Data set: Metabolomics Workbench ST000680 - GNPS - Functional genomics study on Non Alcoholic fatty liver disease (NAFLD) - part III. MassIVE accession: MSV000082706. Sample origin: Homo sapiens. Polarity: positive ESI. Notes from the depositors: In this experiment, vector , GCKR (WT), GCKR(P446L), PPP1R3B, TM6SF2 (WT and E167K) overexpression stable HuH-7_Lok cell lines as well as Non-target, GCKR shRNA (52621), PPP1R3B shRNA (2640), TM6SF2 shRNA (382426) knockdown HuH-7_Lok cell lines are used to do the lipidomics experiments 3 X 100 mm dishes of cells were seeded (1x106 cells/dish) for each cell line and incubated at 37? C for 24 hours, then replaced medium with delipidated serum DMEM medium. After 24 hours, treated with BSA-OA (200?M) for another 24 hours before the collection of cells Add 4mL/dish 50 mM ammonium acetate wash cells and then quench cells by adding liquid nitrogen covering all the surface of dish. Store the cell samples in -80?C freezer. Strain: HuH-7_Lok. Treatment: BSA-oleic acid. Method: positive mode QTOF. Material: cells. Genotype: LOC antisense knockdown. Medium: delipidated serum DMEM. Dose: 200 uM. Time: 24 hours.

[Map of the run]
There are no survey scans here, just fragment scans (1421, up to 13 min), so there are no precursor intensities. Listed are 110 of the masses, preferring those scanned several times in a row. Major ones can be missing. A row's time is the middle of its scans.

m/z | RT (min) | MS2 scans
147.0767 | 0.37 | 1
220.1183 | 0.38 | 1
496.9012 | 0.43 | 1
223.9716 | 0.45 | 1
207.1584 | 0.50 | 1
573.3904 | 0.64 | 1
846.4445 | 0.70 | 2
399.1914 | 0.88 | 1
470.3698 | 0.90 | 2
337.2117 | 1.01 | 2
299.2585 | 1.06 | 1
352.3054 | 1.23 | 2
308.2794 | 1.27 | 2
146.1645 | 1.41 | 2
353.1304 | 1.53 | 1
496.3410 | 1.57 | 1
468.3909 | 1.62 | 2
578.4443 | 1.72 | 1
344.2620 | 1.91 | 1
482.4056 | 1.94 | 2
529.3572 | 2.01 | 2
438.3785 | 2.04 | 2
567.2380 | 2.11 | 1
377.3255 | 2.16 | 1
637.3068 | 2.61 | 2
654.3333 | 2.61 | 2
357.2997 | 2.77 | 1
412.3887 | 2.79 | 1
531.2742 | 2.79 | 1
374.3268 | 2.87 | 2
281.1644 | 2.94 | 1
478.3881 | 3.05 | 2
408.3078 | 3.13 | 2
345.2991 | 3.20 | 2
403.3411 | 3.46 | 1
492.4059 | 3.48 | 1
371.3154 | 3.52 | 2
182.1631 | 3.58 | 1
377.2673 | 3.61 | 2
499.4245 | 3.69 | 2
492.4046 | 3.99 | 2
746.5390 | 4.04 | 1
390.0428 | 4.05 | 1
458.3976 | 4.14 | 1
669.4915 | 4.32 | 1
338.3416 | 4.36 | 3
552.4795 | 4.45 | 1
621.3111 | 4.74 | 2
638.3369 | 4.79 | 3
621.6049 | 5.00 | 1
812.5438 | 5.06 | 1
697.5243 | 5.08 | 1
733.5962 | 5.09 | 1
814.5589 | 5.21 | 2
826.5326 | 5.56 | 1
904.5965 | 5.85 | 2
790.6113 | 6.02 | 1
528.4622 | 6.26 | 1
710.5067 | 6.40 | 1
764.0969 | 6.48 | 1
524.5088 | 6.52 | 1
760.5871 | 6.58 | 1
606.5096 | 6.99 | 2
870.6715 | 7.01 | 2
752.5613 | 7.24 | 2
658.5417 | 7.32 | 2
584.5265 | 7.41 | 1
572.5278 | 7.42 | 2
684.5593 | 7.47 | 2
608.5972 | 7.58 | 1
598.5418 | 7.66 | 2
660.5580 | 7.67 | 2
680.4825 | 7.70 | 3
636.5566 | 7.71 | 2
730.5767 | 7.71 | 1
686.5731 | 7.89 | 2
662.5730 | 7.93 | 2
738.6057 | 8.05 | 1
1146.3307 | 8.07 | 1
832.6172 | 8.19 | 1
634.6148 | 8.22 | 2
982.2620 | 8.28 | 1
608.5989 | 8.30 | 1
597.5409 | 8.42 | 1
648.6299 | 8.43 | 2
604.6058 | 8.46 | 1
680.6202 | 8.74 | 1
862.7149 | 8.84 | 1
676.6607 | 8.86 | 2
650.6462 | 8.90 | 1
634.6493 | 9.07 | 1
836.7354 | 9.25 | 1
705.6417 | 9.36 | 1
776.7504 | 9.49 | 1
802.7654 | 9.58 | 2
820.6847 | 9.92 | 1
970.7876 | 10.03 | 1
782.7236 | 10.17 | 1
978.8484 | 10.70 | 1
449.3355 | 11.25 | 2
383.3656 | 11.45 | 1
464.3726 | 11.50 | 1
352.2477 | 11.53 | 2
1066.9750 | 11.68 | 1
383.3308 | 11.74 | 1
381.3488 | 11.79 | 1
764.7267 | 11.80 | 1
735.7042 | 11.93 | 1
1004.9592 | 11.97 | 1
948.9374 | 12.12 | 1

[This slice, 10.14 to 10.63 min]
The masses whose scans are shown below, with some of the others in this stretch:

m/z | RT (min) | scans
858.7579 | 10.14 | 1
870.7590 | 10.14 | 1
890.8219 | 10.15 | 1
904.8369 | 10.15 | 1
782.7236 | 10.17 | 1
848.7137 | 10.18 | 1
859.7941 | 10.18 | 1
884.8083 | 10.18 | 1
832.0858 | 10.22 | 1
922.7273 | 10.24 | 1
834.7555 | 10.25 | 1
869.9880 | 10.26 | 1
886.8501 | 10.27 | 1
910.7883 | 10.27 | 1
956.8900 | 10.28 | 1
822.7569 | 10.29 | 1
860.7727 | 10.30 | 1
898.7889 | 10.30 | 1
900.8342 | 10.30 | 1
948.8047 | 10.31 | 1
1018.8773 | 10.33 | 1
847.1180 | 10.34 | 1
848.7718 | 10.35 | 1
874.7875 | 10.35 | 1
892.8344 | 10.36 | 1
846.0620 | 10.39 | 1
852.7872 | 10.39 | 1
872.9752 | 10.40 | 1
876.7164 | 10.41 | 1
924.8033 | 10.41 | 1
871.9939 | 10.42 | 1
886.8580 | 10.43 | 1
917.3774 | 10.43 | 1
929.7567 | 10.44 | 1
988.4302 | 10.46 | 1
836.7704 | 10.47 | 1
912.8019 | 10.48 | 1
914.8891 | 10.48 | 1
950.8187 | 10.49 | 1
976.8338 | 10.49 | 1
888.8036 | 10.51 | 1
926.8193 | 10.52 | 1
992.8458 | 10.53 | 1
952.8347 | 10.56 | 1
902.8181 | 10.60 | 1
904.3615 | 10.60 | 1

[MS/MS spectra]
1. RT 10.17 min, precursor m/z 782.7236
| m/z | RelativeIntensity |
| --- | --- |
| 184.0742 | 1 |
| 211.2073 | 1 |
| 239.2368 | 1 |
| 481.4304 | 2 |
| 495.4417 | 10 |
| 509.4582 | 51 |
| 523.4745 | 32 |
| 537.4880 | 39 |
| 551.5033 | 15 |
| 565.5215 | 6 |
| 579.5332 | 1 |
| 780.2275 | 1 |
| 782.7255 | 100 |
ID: triacylglycerol; TG 45:0; C48H92O6; [M+NH4]+.
Fragment ions: 495.4417 C31H59O4+; 509.4582 C32H61O4+; 523.4745 C33H63O4+; 537.4880 C34H65O4+; 551.5033 C35H67O4+; 565.5215 C36H69O4+; 782.7255 precursor

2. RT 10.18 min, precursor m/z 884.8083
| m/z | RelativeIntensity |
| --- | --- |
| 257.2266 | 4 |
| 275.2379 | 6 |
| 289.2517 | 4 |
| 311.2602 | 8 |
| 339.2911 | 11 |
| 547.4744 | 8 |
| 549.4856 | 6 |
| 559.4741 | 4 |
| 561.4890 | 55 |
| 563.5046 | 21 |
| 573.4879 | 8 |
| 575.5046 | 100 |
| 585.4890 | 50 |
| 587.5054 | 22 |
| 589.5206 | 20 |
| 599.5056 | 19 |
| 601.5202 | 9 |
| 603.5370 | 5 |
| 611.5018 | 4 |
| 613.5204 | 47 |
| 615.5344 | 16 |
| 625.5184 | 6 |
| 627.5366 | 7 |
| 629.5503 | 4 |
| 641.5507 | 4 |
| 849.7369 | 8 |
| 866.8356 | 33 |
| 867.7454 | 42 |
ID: Ion formula probably C57H106NO5+.
Fragment ions: 257.2266 C19H29+; 275.2379 C19H31O+; 547.4744 C35H63O4+; 549.4856 C35H65O4+; 561.4890 C36H65O4+; 563.5046 C36H67O4+; 573.4879 C37H65O4+; 575.5046 C37H67O4+; 585.4890 C38H65O4+; 587.5054 C38H67O4+; 589.5206 C38H69O4+; 599.5056 C39H67O4+; 601.5202 C39H69O4+; 603.5370 C39H71O4+; 613.5204 C40H69O4+; 615.5344 C40H71O4+; 627.5366 C41H71O4+; 641.5507 C42H73O4+

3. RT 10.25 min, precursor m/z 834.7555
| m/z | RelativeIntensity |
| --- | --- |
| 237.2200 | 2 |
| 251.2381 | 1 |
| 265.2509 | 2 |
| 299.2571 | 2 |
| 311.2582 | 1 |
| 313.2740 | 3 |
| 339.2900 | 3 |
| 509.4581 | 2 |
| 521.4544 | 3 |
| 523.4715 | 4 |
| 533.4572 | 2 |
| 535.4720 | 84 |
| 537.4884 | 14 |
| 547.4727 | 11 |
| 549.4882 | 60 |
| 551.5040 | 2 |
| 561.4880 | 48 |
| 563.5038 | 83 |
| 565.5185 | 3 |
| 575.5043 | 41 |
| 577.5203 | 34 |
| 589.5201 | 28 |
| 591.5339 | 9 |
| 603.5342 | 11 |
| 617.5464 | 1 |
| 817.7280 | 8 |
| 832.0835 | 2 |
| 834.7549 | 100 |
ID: [M+NH4]+ of TG 49:2, C52H96O6 (rule-based lipid annotation). Only the total of carbons and double bonds is known.
Fragment ions: 523.4715 C33H63O4+; 535.4720 C34H63O4+; 537.4884 C34H65O4+; 547.4727 C35H63O4+; 549.4882 C35H65O4+; 561.4880 C36H65O4+; 563.5038 C36H67O4+; 565.5185 C36H69O4+; 575.5043 C37H67O4+; 577.5203 C37H69O4+; 589.5201 C38H69O4+; 591.5339 C38H71O4+; 603.5342 C39H71O4+; 817.7280 C52H97O6+; 834.7549 precursor

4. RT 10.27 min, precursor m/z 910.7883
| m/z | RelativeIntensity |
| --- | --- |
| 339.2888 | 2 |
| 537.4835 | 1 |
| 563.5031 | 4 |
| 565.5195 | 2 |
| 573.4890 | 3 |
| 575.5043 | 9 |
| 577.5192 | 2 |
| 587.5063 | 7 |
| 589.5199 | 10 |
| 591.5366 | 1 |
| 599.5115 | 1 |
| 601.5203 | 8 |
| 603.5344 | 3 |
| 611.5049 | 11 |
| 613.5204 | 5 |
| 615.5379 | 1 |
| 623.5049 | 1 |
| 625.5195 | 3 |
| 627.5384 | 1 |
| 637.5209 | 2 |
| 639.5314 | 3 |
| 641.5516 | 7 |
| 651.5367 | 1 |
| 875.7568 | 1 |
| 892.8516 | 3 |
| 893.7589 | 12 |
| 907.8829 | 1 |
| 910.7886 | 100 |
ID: [M+NH4]+ of TG 55:6, C58H100O6 (rule-based lipid annotation).
Fragment ions: 339.2888 C21H39O3+; 537.4835 C34H65O4+; 563.5031 C36H67O4+; 565.5195 C36H69O4+; 573.4890 C37H65O4+; 575.5043 C37H67O4+; 577.5192 C37H69O4+; 587.5063 C38H67O4+; 589.5199 C38H69O4+; 601.5203 C39H69O4+; 603.5344 C39H71O4+; 611.5049 C40H67O4+; 613.5204 C40H69O4+; 615.5379 C40H71O4+; 623.5049 C41H67O4+; 625.5195 C41H69O4+; 627.5384 C41H71O4+; 637.5209 C42H69O4+; 639.5314 C42H71O4+; 641.5516 C42H73O4+; 651.5367 C43H71O4+; 893.7589 C58H101O6+; 910.7886 precursor

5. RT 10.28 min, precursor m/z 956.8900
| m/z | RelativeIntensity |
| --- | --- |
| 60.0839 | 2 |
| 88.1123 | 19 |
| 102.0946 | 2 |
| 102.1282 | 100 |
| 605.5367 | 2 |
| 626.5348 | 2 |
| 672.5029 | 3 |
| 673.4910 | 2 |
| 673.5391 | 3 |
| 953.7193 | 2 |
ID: Fragments with one fitting formula: 102.1282 C6H16N+, 88.1123 C5H14N+.

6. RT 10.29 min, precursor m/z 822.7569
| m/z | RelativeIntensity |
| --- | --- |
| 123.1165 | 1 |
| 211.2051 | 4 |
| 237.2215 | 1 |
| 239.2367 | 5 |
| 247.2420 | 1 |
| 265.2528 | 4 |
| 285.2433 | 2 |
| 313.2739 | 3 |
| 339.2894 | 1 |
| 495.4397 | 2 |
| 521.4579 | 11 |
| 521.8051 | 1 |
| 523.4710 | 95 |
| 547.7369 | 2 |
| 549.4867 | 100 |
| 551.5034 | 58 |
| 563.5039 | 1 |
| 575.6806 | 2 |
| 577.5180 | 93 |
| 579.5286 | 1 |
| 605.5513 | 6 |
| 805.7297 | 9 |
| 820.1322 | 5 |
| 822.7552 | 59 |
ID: Lipid: TG 48:1 (C51H96O6, [M+NH4]+).
Fragment ions: 239.2367 C16H31O+; 265.2528 C18H33O+; 521.4579 C33H61O4+; 523.4710 C33H63O4+; 549.4867 C35H65O4+; 551.5034 C35H67O4+; 577.5180 C37H69O4+; 605.5513 C39H73O4+; 805.7297 C51H97O6+; 822.7552 precursor

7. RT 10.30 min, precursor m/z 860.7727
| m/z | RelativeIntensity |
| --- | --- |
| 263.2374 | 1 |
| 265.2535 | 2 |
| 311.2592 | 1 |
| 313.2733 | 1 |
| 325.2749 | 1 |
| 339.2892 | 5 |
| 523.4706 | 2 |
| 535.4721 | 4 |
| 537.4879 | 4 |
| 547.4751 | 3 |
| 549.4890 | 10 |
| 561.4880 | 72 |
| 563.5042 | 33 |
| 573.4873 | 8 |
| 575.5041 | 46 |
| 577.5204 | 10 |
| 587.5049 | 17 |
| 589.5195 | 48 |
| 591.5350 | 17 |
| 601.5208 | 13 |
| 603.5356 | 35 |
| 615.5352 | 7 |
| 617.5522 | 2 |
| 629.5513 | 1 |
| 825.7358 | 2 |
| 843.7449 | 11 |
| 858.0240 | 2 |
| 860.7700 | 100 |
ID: Level 3: TG 51:3 | C54H98O6 | [M+NH4]+.
Fragment ions: 339.2892 C21H39O3+; 535.4721 C34H63O4+; 537.4879 C34H65O4+; 549.4890 C35H65O4+; 561.4880 C36H65O4+; 563.5042 C36H67O4+; 573.4873 C37H65O4+; 575.5041 C37H67O4+; 577.5204 C37H69O4+; 587.5049 C38H67O4+; 589.5195 C38H69O4+; 591.5350 C38H71O4+; 601.5208 C39H69O4+; 603.5356 C39H71O4+; 615.5352 C40H71O4+; 843.7449 C54H99O6+; 860.7700 precursor

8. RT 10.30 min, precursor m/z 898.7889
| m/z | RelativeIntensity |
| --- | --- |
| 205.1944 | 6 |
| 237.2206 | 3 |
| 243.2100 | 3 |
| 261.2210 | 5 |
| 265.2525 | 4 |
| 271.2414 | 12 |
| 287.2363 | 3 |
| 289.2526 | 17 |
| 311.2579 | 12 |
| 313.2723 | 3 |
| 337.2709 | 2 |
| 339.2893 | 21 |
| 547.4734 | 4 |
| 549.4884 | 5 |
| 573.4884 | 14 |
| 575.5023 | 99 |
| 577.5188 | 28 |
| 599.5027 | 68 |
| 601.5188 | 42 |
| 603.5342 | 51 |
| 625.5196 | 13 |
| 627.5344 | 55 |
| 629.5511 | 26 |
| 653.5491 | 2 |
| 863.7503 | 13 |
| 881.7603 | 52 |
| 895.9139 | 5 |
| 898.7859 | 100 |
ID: [M+NH4]+ of TG 54:5, C57H100O6 (rule-based lipid annotation).
Fragment ions: 205.1944 C15H25+; 261.2210 C18H29O+; 265.2525 C18H33O+; 271.2414 C20H31+; 289.2526 C20H33O+; 311.2579 C19H35O3+; 339.2893 C21H39O3+; 549.4884 C35H65O4+; 573.4884 C37H65O4+; 575.5023 C37H67O4+; 577.5188 C37H69O4+; 599.5027 C39H67O4+; 601.5188 C39H69O4+; 603.5342 C39H71O4+; 625.5196 C41H69O4+; 627.5344 C41H71O4+; 629.5511 C41H73O4+; 863.7503 C57H99O5+; 881.7603 C57H101O6+; 898.7859 precursor

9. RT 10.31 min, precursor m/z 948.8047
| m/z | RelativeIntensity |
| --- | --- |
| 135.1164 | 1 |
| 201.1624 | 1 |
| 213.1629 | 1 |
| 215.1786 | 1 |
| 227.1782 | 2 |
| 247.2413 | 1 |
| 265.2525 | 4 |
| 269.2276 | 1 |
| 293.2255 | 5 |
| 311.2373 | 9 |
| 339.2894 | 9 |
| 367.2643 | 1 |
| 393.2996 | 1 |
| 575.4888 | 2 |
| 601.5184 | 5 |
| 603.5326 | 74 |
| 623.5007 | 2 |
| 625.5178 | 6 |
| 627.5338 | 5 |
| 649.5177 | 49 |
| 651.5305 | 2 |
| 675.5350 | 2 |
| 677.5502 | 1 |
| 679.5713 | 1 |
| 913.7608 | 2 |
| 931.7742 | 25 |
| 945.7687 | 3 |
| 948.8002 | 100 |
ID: Lipid: TG 58:8 (C61H102O6, [M+NH4]+).
Fragment ions: 265.2525 C18H33O+; 293.2255 C22H29+; 311.2373 C22H31O+; 339.2894 C21H39O3+; 601.5184 C39H69O4+; 603.5326 C39H71O4+; 625.5178 C41H69O4+; 627.5338 C41H71O4+; 649.5177 C43H69O4+; 931.7742 C61H103O6+; 948.8002 precursor

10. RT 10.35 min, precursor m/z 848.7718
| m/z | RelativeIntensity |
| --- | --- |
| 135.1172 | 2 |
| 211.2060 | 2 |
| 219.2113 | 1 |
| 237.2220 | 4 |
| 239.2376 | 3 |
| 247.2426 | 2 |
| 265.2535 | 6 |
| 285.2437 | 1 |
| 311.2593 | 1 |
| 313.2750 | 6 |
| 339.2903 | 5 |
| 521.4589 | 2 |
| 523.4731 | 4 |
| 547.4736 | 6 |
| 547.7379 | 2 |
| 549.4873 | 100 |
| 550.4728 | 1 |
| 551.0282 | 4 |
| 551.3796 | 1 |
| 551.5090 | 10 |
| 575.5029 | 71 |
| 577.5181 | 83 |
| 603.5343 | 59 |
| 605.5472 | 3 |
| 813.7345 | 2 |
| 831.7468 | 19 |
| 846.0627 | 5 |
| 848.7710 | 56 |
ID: Level 3: TG 50:2 | C53H98O6 | [M+NH4]+. Sum composition; the individual chains are not resolved.
Fragment ions: 265.2535 C18H33O+; 313.2750 C19H37O3+; 339.2903 C21H39O3+; 547.4736 C35H63O4+; 549.4873 C35H65O4+; 575.5029 C37H67O4+; 577.5181 C37H69O4+; 603.5343 C39H71O4+; 831.7468 C53H99O6+; 848.7710 precursor

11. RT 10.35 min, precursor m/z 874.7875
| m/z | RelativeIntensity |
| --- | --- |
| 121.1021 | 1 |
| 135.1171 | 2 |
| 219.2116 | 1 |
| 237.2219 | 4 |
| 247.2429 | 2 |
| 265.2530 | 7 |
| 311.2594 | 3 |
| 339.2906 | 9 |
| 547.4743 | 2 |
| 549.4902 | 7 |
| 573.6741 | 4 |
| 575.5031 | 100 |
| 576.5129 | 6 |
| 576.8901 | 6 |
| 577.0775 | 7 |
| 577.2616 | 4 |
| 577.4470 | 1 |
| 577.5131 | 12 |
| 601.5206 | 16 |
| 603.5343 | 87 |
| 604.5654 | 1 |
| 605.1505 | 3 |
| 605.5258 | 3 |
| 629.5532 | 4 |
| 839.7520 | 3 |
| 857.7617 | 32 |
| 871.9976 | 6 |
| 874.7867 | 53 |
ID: [M+NH4]+ of TG 52:3, C55H100O6 (rule-based lipid annotation).
Fragment ions: 237.2219 C16H29O+; 265.2530 C18H33O+; 339.2906 C21H39O3+; 549.4902 C35H65O4+; 575.5031 C37H67O4+; 601.5206 C39H69O4+; 603.5343 C39H71O4+; 857.7617 C55H101O6+; 874.7867 precursor

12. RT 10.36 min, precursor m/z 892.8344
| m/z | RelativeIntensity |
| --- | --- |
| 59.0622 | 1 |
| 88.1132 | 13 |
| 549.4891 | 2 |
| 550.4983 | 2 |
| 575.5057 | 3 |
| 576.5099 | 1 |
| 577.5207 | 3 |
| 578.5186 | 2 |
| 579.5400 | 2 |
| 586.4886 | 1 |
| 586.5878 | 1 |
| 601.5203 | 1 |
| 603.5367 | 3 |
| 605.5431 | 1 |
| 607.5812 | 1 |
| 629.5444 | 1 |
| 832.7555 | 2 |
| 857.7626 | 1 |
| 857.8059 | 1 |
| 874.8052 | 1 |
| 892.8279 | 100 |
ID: The ion is C56H110NO6+. This scan alone may not settle the call.

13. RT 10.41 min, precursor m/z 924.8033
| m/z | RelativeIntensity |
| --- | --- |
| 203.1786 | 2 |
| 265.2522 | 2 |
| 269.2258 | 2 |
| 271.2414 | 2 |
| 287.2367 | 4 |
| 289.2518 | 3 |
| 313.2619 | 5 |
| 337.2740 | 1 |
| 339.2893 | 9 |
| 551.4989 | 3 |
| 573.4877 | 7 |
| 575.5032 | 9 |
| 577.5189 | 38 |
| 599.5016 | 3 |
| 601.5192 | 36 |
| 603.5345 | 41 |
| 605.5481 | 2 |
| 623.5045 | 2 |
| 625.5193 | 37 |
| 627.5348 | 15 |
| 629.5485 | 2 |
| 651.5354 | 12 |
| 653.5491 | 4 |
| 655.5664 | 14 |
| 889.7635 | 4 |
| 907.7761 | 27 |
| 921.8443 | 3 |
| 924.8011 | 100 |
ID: Lipid: TG 56:6 (C59H102O6, [M+NH4]+).
Fragment ions: 203.1786 C15H23+; 265.2522 C18H33O+; 269.2258 C20H29+; 271.2414 C20H31+; 287.2367 C20H31O+; 289.2518 C20H33O+; 339.2893 C21H39O3+; 551.4989 C35H67O4+; 573.4877 C37H65O4+; 575.5032 C37H67O4+; 577.5189 C37H69O4+; 599.5016 C39H67O4+; 601.5192 C39H69O4+; 603.5345 C39H71O4+; 605.5481 C39H73O4+; 623.5045 C41H67O4+; 625.5193 C41H69O4+; 627.5348 C41H71O4+; 629.5485 C41H73O4+; 651.5354 C43H71O4+; 653.5491 C43H73O4+; 655.5664 C43H75O4+; 889.7635 C59H101O5+; 907.7761 C59H103O6+; 924.8011 precursor

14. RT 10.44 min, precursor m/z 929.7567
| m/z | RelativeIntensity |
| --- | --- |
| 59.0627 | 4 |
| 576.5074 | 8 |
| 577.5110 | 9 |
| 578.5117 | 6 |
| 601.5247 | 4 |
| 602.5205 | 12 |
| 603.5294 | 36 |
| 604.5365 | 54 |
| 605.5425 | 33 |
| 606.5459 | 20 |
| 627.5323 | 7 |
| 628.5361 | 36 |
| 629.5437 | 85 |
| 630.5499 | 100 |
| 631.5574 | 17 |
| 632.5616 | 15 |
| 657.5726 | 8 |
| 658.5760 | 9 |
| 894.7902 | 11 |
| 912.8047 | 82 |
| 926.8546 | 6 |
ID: Appears at about the same time as scan 13, and the two masses fit one molecule, C59H102O6, as [M+NH4]+ there and [M+Na]+ here. The ion is then C59H102NaO6+.

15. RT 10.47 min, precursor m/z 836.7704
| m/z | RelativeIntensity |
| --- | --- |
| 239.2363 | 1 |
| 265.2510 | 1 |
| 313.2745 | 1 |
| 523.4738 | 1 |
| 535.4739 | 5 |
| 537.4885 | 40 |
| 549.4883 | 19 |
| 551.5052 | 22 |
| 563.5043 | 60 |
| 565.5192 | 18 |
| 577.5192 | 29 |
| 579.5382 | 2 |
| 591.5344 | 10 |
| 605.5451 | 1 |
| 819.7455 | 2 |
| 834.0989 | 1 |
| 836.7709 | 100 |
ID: triacylglycerol; TG 49:1; C52H98O6; [M+NH4]+.
Fragment ions: 535.4739 C34H63O4+; 537.4885 C34H65O4+; 549.4883 C35H65O4+; 551.5052 C35H67O4+; 563.5043 C36H67O4+; 565.5192 C36H69O4+; 577.5192 C37H69O4+; 591.5344 C38H71O4+; 836.7709 precursor

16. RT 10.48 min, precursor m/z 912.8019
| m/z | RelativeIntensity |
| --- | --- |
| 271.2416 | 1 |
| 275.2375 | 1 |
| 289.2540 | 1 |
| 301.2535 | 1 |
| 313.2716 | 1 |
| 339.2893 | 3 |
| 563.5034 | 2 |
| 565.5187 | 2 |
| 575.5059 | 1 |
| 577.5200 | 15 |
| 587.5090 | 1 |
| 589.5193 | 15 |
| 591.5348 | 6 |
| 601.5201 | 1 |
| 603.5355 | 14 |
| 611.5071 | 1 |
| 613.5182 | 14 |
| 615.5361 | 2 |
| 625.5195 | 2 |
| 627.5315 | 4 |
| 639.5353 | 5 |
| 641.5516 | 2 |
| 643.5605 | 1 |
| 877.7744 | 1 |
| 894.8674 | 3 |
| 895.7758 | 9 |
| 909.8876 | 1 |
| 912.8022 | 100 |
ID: [M+NH4]+ of TG 55:5, C58H102O6 (rule-based lipid annotation).
Fragment ions: 271.2416 C20H31+; 275.2375 C19H31O+; 289.2540 C20H33O+; 301.2535 C21H33O+; 313.2716 C19H37O3+; 339.2893 C21H39O3+; 563.5034 C36H67O4+; 565.5187 C36H69O4+; 575.5059 C37H67O4+; 577.5200 C37H69O4+; 589.5193 C38H69O4+; 591.5348 C38H71O4+; 601.5201 C39H69O4+; 603.5355 C39H71O4+; 611.5071 C40H67O4+; 613.5182 C40H69O4+; 615.5361 C40H71O4+; 625.5195 C41H69O4+; 627.5315 C41H71O4+; 639.5353 C42H71O4+; 641.5516 C42H73O4+; 895.7758 C58H103O6+; 912.8022 precursor

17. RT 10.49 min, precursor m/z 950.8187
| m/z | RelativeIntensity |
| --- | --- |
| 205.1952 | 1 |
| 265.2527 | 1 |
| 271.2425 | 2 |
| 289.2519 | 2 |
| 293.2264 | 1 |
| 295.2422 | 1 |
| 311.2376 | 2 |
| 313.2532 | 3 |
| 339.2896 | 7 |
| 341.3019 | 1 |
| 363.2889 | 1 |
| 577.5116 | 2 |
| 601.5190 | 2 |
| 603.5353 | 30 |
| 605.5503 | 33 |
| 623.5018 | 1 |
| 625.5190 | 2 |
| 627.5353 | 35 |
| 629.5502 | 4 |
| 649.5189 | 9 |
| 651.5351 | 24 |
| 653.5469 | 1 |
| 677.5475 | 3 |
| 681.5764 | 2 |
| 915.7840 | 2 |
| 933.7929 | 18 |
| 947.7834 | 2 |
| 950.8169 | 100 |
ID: Lipid: TG 58:7 (C61H104O6, [M+NH4]+).
Fragment ions: 265.2527 C18H33O+; 271.2425 C20H31+; 289.2519 C20H33O+; 293.2264 C22H29+; 311.2376 C22H31O+; 313.2532 C22H33O+; 339.2896 C21H39O3+; 601.5190 C39H69O4+; 603.5353 C39H71O4+; 605.5503 C39H73O4+; 623.5018 C41H67O4+; 625.5190 C41H69O4+; 627.5353 C41H71O4+; 629.5502 C41H73O4+; 649.5189 C43H69O4+; 651.5351 C43H71O4+; 677.5475 C45H73O4+; 681.5764 C45H77O4+; 915.7840 C61H103O5+; 933.7929 C61H105O6+; 950.8169 precursor

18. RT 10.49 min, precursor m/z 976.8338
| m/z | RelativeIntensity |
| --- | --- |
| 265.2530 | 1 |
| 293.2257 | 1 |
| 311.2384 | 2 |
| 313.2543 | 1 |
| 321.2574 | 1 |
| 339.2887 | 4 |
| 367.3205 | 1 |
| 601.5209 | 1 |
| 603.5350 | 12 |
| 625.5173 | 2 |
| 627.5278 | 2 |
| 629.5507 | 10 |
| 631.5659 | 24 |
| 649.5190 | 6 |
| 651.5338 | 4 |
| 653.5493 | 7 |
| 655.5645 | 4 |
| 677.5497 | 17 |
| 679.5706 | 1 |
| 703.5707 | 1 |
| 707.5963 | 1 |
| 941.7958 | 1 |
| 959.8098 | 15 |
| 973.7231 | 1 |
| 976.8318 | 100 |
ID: Level 3: TG 60:8 | C63H106O6 | [M+NH4]+.
Fragment ions: 311.2384 C22H31O+; 339.2887 C21H39O3+; 603.5350 C39H71O4+; 625.5173 C41H69O4+; 629.5507 C41H73O4+; 631.5659 C41H75O4+; 649.5190 C43H69O4+; 651.5338 C43H71O4+; 653.5493 C43H73O4+; 655.5645 C43H75O4+; 677.5497 C45H73O4+; 941.7958 C63H105O5+; 959.8098 C63H107O6+; 976.8318 precursor

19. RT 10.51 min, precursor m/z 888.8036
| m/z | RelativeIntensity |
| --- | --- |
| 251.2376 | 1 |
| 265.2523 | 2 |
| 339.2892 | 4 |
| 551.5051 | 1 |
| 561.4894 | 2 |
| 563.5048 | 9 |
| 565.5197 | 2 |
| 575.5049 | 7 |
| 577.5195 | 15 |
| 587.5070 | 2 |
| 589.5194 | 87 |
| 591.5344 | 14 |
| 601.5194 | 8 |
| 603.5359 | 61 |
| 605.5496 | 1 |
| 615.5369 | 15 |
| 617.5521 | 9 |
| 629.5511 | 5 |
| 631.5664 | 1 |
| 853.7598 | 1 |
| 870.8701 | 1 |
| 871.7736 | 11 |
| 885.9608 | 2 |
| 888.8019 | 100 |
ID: Level 3: TG 53:3 | C56H102O6 | [M+NH4]+.
Fragment ions: 339.2892 C21H39O3+; 563.5048 C36H67O4+; 575.5049 C37H67O4+; 577.5195 C37H69O4+; 589.5194 C38H69O4+; 591.5344 C38H71O4+; 601.5194 C39H69O4+; 603.5359 C39H71O4+; 615.5369 C40H71O4+; 617.5521 C40H73O4+; 629.5511 C41H73O4+; 871.7736 C56H103O6+; 888.8019 precursor

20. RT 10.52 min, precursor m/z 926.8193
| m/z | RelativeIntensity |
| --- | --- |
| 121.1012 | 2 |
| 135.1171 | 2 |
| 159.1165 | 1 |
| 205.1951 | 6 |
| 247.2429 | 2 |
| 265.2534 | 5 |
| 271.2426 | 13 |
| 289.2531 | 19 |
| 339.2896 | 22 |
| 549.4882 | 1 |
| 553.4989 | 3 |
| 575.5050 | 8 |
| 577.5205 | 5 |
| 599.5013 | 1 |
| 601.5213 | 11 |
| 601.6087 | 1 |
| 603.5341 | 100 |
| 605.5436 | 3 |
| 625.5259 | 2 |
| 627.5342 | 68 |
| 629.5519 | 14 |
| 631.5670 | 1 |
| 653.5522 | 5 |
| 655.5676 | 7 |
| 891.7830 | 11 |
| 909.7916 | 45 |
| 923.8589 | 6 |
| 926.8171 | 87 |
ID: Level 3: TG 56:5 | C59H104O6 | [M+NH4]+. Sum composition; the individual chains are not resolved.
Fragment ions: 205.1951 C15H25+; 265.2534 C18H33O+; 271.2426 C20H31+; 289.2531 C20H33O+; 339.2896 C21H39O3+; 575.5050 C37H67O4+; 577.5205 C37H69O4+; 601.5213 C39H69O4+; 603.5341 C39H71O4+; 627.5342 C41H71O4+; 629.5519 C41H73O4+; 653.5522 C43H73O4+; 655.5676 C43H75O4+; 891.7830 C59H103O5+; 909.7916 C59H105O6+; 926.8171 precursor

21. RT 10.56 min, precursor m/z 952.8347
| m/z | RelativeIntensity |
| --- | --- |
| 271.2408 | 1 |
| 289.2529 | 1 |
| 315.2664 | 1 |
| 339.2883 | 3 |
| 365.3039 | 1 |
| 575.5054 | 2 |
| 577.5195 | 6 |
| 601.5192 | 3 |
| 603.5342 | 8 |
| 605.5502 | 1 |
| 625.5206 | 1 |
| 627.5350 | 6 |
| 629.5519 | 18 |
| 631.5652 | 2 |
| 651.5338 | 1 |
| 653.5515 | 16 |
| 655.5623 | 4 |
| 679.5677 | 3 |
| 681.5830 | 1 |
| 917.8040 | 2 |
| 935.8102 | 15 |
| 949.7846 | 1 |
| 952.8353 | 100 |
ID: Lipid: TG 58:6 (C61H106O6, [M+NH4]+).
Fragment ions: 271.2408 C20H31+; 289.2529 C20H33O+; 339.2883 C21H39O3+; 577.5195 C37H69O4+; 601.5192 C39H69O4+; 603.5342 C39H71O4+; 625.5206 C41H69O4+; 627.5350 C41H71O4+; 629.5519 C41H73O4+; 631.5652 C41H75O4+; 653.5515 C43H73O4+; 655.5623 C43H75O4+; 679.5677 C45H75O4+; 681.5830 C45H77O4+; 935.8102 C61H107O6+; 952.8353 precursor

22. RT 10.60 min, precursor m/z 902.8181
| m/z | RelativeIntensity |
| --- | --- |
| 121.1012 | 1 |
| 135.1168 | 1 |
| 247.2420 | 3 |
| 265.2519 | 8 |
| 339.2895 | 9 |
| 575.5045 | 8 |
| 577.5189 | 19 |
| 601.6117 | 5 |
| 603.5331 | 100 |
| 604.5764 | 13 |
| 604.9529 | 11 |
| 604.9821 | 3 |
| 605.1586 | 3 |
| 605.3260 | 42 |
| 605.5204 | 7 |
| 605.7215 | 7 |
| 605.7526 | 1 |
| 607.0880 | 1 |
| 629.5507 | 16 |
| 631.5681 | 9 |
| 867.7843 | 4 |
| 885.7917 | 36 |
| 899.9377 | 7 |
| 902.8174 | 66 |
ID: triacylglycerol; TG 54:3; C57H104O6; [M+NH4]+.
Fragment ions: 265.2519 C18H33O+; 339.2895 C21H39O3+; 575.5045 C37H67O4+; 577.5189 C37H69O4+; 603.5331 C39H71O4+; 629.5507 C41H73O4+; 631.5681 C41H75O4+; 885.7917 C57H105O6+; 902.8174 precursor

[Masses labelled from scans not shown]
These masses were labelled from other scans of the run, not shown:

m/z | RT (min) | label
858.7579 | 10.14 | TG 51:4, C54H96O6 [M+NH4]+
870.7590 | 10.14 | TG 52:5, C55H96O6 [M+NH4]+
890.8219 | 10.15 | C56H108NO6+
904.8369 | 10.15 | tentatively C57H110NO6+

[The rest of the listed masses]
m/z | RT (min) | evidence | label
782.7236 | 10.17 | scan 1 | TG 45:0, C48H92O6 [M+NH4]+
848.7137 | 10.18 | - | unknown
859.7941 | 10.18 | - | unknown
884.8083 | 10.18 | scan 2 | tentatively C57H106NO5+
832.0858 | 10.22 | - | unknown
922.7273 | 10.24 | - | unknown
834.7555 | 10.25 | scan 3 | TG 49:2, C52H96O6 [M+NH4]+
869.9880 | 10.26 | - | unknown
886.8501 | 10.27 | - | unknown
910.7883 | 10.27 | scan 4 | TG 55:6, C58H100O6 [M+NH4]+
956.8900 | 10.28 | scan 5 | unknown
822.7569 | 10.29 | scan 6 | TG 48:1, C51H96O6 [M+NH4]+
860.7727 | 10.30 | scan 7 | TG 51:3, C54H98O6 [M+NH4]+
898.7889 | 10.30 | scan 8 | TG 54:5, C57H100O6 [M+NH4]+
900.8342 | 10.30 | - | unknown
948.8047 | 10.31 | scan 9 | TG 58:8, C61H102O6 [M+NH4]+
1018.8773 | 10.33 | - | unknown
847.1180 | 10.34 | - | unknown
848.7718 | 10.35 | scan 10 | TG 50:2, C53H98O6 [M+NH4]+
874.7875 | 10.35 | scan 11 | TG 52:3, C55H100O6 [M+NH4]+
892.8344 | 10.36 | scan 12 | probably C56H110NO6+
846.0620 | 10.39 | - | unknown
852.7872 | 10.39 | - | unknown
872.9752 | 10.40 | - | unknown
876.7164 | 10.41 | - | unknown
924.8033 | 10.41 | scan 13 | TG 56:6, C59H102O6 [M+NH4]+
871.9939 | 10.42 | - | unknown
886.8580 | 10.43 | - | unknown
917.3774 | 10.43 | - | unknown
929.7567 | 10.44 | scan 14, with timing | probably [M+Na]+ of the molecule that gives 924.8033 (TG 56:6)
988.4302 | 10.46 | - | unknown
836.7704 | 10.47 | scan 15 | TG 49:1, C52H98O6 [M+NH4]+
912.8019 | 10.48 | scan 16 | TG 55:5, C58H102O6 [M+NH4]+
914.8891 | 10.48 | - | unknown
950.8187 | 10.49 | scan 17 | TG 58:7, C61H104O6 [M+NH4]+
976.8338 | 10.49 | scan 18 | TG 60:8, C63H106O6 [M+NH4]+
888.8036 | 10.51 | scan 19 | TG 53:3, C56H102O6 [M+NH4]+
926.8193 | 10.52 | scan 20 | TG 56:5, C59H104O6 [M+NH4]+
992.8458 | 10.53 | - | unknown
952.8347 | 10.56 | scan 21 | TG 58:6, C61H106O6 [M+NH4]+
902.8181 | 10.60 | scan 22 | TG 54:3, C57H104O6 [M+NH4]+
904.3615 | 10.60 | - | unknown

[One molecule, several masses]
- At 10.41 min, 2 masses probably come from one molecule, TG 56:6 (C59H102O6): 924.8033 [M+NH4]+ and 929.7567 [M+Na]+.